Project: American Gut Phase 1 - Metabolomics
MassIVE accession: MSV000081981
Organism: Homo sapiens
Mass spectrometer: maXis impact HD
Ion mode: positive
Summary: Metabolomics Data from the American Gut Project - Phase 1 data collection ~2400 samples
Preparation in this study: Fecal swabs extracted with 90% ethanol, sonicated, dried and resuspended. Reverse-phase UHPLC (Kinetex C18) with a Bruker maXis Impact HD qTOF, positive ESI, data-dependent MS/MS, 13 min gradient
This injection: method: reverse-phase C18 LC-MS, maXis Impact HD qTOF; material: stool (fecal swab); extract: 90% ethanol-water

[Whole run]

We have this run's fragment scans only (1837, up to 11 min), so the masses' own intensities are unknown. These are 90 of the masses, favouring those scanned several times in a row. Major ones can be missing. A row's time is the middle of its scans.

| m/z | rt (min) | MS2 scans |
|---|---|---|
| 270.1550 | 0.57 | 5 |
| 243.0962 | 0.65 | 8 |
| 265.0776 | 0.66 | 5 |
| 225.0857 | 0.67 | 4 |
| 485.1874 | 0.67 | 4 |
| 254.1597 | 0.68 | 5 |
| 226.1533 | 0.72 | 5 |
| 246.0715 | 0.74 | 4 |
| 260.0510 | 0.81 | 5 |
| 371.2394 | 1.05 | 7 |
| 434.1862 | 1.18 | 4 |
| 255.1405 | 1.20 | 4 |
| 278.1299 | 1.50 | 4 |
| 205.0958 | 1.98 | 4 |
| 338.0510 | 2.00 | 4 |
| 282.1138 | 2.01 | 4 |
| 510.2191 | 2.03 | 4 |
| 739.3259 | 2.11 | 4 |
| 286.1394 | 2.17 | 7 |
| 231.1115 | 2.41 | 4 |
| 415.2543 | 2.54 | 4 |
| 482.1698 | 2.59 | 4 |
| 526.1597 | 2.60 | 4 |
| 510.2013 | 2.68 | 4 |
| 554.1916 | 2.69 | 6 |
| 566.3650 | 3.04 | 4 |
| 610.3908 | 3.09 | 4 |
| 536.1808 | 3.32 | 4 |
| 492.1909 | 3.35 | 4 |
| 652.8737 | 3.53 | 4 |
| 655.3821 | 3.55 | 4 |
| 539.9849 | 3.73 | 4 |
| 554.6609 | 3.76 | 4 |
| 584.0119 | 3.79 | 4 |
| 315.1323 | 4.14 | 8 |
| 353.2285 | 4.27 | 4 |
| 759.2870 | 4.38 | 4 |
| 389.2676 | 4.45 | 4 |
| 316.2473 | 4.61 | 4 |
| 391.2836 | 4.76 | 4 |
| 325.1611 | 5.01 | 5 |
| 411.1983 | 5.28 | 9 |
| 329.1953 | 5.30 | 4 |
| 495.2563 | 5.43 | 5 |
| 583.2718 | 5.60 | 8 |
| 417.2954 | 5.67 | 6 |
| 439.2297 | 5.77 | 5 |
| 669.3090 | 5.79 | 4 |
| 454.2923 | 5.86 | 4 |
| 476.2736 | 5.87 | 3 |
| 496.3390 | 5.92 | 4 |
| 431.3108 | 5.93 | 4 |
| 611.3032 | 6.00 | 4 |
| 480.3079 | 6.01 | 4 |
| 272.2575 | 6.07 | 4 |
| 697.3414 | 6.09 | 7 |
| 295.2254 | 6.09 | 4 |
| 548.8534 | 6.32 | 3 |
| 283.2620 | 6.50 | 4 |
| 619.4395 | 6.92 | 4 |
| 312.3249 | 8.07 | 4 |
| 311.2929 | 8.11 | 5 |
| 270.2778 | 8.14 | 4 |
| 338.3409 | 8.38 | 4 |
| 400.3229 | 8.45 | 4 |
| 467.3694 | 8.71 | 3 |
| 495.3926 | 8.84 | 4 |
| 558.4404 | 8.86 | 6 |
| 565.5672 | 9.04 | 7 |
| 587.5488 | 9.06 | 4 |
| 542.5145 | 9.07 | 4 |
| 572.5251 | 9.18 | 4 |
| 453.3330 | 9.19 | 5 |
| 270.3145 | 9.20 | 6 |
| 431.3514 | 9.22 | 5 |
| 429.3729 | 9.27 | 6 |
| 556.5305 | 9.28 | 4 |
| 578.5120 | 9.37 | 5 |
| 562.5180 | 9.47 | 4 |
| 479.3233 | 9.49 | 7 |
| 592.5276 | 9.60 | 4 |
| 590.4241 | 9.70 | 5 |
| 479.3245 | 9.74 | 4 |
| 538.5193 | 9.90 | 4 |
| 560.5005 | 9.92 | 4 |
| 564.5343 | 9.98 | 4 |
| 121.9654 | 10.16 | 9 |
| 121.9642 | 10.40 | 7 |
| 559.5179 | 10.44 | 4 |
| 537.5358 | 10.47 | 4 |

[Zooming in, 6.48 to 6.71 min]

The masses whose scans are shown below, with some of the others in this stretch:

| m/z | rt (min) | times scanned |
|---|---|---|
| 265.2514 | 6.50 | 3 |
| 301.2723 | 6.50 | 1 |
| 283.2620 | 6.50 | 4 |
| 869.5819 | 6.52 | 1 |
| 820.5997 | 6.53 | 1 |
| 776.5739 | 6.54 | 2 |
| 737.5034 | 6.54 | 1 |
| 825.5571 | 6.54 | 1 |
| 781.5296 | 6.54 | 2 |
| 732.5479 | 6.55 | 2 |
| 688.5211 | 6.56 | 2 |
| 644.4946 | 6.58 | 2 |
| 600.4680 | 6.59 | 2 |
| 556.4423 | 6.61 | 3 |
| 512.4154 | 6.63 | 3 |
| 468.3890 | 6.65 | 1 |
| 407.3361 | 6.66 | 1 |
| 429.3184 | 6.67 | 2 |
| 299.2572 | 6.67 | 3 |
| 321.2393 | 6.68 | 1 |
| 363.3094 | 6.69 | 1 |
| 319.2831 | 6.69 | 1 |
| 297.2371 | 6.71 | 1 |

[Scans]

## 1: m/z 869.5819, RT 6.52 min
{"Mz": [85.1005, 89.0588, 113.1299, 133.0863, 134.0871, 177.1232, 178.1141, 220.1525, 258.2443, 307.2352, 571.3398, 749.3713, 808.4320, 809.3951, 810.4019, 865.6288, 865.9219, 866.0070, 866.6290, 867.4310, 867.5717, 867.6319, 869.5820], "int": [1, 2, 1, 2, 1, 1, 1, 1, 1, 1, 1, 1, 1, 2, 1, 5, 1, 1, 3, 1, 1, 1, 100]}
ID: Ion formula probably C42H86NaO16+. This ion alone may not settle the call.

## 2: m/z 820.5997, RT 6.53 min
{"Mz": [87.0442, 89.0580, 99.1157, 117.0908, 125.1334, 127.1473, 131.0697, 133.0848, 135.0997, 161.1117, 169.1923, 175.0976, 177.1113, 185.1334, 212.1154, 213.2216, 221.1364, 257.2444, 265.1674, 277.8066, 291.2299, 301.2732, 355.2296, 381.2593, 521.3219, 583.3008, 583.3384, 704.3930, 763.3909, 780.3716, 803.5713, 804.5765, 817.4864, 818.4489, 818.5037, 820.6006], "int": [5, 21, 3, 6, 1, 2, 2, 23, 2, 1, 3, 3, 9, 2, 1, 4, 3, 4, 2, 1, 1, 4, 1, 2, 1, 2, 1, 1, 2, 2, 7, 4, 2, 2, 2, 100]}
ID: Ion C40H86NO15+, likely [M+NH4]+ of C40H82O15; structure open. Likely class: Organooxygen compounds.
Assigned peaks: 87.0442 C4H7O2+; 99.1157 C7H15+; 117.0908 C6H13O2+; 127.1473 C9H19+; 131.0697 C6H11O3+; 133.0848 C6H13O3+; 213.2216 C14H29O+; 291.2299 C19H31O2+; 301.2732 C18H37O3+; 381.2593 C29H33+; 803.5713 C40H83O15+ (loss of NH3); 820.6006 precursor
Possible structures for C40H82O15 [M+NH4]+ (probability): CCCCCCCCCCCCOCCOCCOCCOCCOCCOCCOCCOCCOCCOCCOCCOCCOCCOCCO, p=0.44; none of these, p=0.56

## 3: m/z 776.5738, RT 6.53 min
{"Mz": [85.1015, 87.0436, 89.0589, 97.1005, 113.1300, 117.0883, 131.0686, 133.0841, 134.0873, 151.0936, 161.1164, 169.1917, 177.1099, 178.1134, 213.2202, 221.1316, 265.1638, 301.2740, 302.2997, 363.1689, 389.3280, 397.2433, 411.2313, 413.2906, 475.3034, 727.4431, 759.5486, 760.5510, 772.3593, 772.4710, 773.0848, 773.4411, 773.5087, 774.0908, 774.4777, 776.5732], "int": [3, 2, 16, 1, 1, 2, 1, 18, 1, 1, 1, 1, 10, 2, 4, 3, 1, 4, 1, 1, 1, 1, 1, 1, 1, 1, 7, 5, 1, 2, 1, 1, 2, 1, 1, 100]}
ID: Ion formula probably C38H82NO14+.

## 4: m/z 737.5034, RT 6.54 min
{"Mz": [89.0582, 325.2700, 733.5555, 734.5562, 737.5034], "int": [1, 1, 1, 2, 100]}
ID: Ion formula probably C36H74NaO13+. This ion alone may not settle the call.

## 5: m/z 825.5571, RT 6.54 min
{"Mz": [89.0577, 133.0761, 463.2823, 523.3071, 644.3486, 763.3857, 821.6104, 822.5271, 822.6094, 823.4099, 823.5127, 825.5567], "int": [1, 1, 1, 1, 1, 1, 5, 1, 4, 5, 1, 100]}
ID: Comes out with scan 2, and the two masses fit one molecule, C40H82O15, as [M+NH4]+ there and [M+Na]+ here. So this ion is probably C40H82NaO15+.

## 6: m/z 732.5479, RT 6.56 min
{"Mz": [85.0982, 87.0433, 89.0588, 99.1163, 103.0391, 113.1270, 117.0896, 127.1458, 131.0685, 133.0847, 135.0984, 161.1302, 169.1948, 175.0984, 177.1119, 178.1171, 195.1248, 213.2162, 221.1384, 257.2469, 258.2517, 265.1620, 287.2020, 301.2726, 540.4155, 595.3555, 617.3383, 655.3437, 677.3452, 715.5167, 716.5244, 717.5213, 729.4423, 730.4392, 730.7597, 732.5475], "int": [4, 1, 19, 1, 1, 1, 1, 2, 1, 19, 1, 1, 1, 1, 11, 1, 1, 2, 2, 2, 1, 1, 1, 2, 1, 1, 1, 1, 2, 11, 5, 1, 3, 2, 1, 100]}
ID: Tentatively CCCCCCCCCCCCOCCOCCOCCOCCOCCOCCOCCOCCOCCOCCOCCOCCO or a related isomer (C36H74O13, [M+NH4]+). Likely class: Organooxygen compounds.
Assigned peaks: 87.0433 C4H7O2+; 89.0588 C4H9O2+; 99.1163 C7H15+; 103.0391 C4H7O3+; 133.0847 C6H13O3+; 169.1948 C12H25+; 221.1384 C10H21O5+; 257.2469 C16H33O2+; 301.2726 C18H37O3+; 715.5167 C36H75O13+ (loss of NH3); 732.5475 precursor
Possible structures for C36H74O13 [M+NH4]+ (probability): CCCCCCCCCCCCOCCOCCOCCOCCOCCOCCOCCOCCOCCOCCOCCOCCO, p=0.42; none of these, p=0.58

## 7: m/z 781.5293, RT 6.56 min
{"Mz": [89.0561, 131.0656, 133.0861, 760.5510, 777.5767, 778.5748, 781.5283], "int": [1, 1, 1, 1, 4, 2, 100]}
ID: Ion formula probably C38H78NaO14+. This ion alone may not settle the call.

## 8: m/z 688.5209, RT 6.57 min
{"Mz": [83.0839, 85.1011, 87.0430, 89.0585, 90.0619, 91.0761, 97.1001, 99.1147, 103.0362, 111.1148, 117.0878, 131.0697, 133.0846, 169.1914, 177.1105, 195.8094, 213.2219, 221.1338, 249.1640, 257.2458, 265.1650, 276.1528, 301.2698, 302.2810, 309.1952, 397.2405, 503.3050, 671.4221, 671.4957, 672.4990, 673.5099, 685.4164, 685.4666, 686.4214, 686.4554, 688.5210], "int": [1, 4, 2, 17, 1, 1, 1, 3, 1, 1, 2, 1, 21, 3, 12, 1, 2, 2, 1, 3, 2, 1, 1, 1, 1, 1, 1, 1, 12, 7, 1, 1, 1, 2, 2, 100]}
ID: Ion formula C34H74NO12+; adduct and structure open. A better scan would help confirm this.

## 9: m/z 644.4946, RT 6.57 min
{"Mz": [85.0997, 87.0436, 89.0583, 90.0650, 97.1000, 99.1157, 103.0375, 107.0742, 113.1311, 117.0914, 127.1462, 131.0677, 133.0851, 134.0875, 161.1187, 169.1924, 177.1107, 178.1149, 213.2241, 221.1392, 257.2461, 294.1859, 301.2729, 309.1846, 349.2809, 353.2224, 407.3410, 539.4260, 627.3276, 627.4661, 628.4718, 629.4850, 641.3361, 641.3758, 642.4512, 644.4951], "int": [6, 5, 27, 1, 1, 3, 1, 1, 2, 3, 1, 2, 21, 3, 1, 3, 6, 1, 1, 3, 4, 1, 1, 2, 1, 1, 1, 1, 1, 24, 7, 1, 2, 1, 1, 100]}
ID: Ion formula C32H70NO11+; adduct and structure open. Likely class: Organooxygen compounds.
Assigned peaks: 87.0436 C4H7O2+; 97.1000 C7H13+; 99.1157 C7H15+; 117.0914 C6H13O2+; 133.0851 C6H13O3+; 221.1392 C10H21O5+; 257.2461 C16H33O2+; 301.2729 C18H37O3+; 309.1846 C21H25O2+; 627.4661 C32H67O11+ (loss of NH3); 644.4951 precursor

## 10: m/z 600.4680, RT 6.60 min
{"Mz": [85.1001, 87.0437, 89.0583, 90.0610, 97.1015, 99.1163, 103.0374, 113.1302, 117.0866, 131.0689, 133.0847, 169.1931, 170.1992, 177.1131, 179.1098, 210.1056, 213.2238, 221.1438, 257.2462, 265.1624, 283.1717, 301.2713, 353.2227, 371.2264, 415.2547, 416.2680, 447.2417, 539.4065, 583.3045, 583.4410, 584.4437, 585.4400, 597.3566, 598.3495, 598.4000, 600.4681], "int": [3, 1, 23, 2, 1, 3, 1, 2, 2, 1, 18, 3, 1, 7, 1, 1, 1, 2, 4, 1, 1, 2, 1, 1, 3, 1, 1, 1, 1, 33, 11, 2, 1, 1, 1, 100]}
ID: Tentatively Polidocanol, CCCCCCCCCCCCOCCOCCOCCOCCOCCOCCOCCOCCOCCO or a related isomer (C30H62O10, [M+NH4]+). A better scan would help confirm this.
Assigned peaks: 85.1001 C6H13+; 97.1015 C7H13+; 99.1163 C7H15+; 133.0847 C6H13O3+; 257.2462 C16H33O2+; 301.2713 C18H37O3+; 415.2547 C18H39O10+; 583.4410 C30H63O10+ (loss of NH3); 600.4681 precursor

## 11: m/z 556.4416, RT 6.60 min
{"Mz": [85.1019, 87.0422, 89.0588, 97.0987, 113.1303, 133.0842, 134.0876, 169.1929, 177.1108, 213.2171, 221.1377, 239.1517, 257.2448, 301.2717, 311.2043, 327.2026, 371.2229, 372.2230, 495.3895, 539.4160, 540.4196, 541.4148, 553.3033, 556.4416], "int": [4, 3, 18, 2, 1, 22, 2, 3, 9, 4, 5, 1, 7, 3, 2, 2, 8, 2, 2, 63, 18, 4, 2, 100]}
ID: Ion C28H62NO9+, likely [M+NH4]+ of C28H58O9; structure open. A better scan would help confirm this.
Assigned peaks: 85.1019 C6H13+; 89.0588 C4H9O2+; 221.1377 C10H21O5+; 301.2717 C18H37O3+; 539.4160 C28H59O9+ (loss of NH3); 556.4416 precursor
Possible structures for C28H58O9 [M+NH4]+ (probability): Octaethylene glycol monododecyl ether, CCCCCCCCCCCCOCCOCCOCCOCCOCCOCCOCCOCCO, p=0.42; CCCCCCOCCOCCOCCOCCOCCOCCOCCOCCOCCCCCC, p=0.03; none of these, p=0.55

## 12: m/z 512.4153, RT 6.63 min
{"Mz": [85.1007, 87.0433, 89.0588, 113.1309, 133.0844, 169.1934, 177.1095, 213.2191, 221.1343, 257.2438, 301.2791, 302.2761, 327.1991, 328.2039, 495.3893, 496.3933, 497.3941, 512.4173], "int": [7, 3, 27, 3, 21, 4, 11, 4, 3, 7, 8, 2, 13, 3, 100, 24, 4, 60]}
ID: Ion formula probably C26H58NO8+. A better scan would help confirm this.
Assigned peaks: 85.1007 C6H13+; 89.0588 C4H9O2+; 327.1991 C14H31O8+; 495.3893 C26H55O8+ (loss of NH3); 512.4173 precursor
Possible structures for C26H54O8 [M+NH4]+ (probability): Dodecylheptaglycol, CCCCCCCCCCCCOCCOCCOCCOCCOCCOCCOCCO, p=0.28; none of these, p=0.72

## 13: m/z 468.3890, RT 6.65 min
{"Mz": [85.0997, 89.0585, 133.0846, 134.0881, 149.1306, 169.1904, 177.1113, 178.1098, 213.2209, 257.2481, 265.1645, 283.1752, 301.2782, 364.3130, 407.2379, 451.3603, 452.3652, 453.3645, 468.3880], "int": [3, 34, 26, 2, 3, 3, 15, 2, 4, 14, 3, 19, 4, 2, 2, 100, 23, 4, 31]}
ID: Tentatively Hexaethylene glycol monododecyl ether, CCCCCCCCCCCCOCCOCCOCCOCCOCCOCCO or a related isomer (C24H50O7, [M+NH4]+). Likely class: Organooxygen compounds.
Assigned peaks: 257.2481 C16H33O2+; 283.1752 C12H27O7+; 451.3603 C24H51O7+ (loss of NH3); 468.3880 precursor

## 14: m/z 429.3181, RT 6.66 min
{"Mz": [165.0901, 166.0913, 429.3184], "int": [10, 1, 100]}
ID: Ion formula C24H45O6+; adduct and structure open. A better scan would help confirm this.
Assigned peaks: 165.0901 C10H13O2+; 429.3184 precursor

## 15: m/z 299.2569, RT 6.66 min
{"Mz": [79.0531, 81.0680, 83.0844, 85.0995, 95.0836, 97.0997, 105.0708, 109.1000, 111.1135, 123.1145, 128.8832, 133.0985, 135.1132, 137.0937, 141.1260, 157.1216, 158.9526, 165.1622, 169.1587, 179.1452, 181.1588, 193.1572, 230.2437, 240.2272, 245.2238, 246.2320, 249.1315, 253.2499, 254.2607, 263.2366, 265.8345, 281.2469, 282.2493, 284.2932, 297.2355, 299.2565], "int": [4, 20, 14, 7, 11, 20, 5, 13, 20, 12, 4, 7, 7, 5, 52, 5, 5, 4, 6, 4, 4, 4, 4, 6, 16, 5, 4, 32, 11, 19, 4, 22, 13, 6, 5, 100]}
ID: Ion formula C18H35O3+; adduct and structure open. A better scan would help confirm this.

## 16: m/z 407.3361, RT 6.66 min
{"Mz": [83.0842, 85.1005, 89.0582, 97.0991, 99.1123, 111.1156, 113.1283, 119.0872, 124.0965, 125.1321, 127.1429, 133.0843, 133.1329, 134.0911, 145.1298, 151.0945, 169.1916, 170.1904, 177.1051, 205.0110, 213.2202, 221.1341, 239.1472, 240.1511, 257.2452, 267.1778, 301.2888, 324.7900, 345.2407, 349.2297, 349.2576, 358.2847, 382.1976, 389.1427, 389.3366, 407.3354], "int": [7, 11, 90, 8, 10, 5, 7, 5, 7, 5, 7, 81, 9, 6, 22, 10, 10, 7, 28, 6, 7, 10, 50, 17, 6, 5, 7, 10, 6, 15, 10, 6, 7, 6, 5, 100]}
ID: Ion formula C22H47O6+; adduct and structure open. A better scan would help confirm this.

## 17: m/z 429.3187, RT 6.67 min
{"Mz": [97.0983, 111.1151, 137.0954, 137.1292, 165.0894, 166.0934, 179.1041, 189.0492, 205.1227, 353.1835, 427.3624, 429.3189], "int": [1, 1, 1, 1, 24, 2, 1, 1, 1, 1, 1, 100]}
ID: Ion formula probably C24H45O6+. A better scan would help confirm this.

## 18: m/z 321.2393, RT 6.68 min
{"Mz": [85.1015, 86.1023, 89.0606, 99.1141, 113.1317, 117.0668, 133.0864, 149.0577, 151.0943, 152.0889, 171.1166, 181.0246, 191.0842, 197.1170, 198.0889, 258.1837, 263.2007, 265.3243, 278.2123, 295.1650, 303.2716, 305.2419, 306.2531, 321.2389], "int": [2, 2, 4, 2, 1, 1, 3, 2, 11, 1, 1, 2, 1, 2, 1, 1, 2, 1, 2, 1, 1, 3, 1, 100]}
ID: Ion formula probably C18H34NaO3+. A better scan would help confirm this.

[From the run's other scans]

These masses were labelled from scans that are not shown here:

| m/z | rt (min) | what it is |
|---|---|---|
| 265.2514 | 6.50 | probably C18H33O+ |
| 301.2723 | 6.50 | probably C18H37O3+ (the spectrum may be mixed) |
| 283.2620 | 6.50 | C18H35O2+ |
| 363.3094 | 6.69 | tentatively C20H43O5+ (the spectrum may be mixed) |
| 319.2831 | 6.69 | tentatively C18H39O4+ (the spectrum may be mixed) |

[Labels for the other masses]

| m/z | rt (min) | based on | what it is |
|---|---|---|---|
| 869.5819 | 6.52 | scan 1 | tentatively C42H86NaO16+ |
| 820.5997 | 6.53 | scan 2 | probably C40H82O15 [M+NH4]+, in a PEG-type series, so probably a contaminant |
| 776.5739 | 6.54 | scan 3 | tentatively C38H82NO14+, in a PEG-type series, so probably a contaminant |
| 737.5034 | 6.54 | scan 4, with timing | probably [M+Na]+ of the molecule that gives 732.5479 (C36H74O13), usually a lab contaminant |
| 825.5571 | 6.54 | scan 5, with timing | probably [M+Na]+ of the molecule that gives 820.5997 (C40H82O15), in a PEG-type series, so probably a contaminant |
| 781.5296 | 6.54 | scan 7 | tentatively C38H78NaO14+ |
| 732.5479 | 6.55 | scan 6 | tentatively CCCCCCCCCCCCOCCOCCOCCOCCOCCOCCOCCOCCOCCOCCOCCOCCO or an isomer, C36H74O13 [M+NH4]+, usually a lab contaminant |
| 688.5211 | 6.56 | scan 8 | probably C34H74NO12+, in a PEG-type series, so probably a contaminant |
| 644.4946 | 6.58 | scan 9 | C32H70NO11+, in a PEG-type series, so probably a contaminant |
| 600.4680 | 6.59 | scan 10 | tentatively Polidocanol or an isomer, C30H62O10 [M+NH4]+, usually a lab contaminant |
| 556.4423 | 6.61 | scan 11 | probably C28H58O9 [M+NH4]+, in a PEG-type series, so probably a contaminant |
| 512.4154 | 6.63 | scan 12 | tentatively C26H58NO8+, in a PEG-type series, so probably a contaminant |
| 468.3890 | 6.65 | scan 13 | tentatively Hexaethylene glycol monododecyl ether or an isomer, C24H50O7 [M+NH4]+, usually a lab contaminant |
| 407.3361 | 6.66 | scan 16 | probably C22H47O6+ |
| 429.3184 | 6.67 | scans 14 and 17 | probably C24H45O6+ |
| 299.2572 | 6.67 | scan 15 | probably C18H35O3+ |
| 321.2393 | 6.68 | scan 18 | tentatively C18H34NaO3+ |
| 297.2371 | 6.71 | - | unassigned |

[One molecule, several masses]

- At 6.53 min, 2 masses probably come from one molecule, C40H82O15, in a PEG-type series, so probably a contaminant: 820.5997 [M+NH4]+ and 825.5571 [M+Na]+.
- At 6.55 min, 2 masses probably come from one molecule, tentatively CCCCCCCCCCCCOCCOCCOCCOCCOCCOCCOCCOCCOCCOCCOCCOCCO or an isomer (C36H74O13), usually a lab contaminant: 732.5479 [M+NH4]+ and 737.5034 [M+Na]+.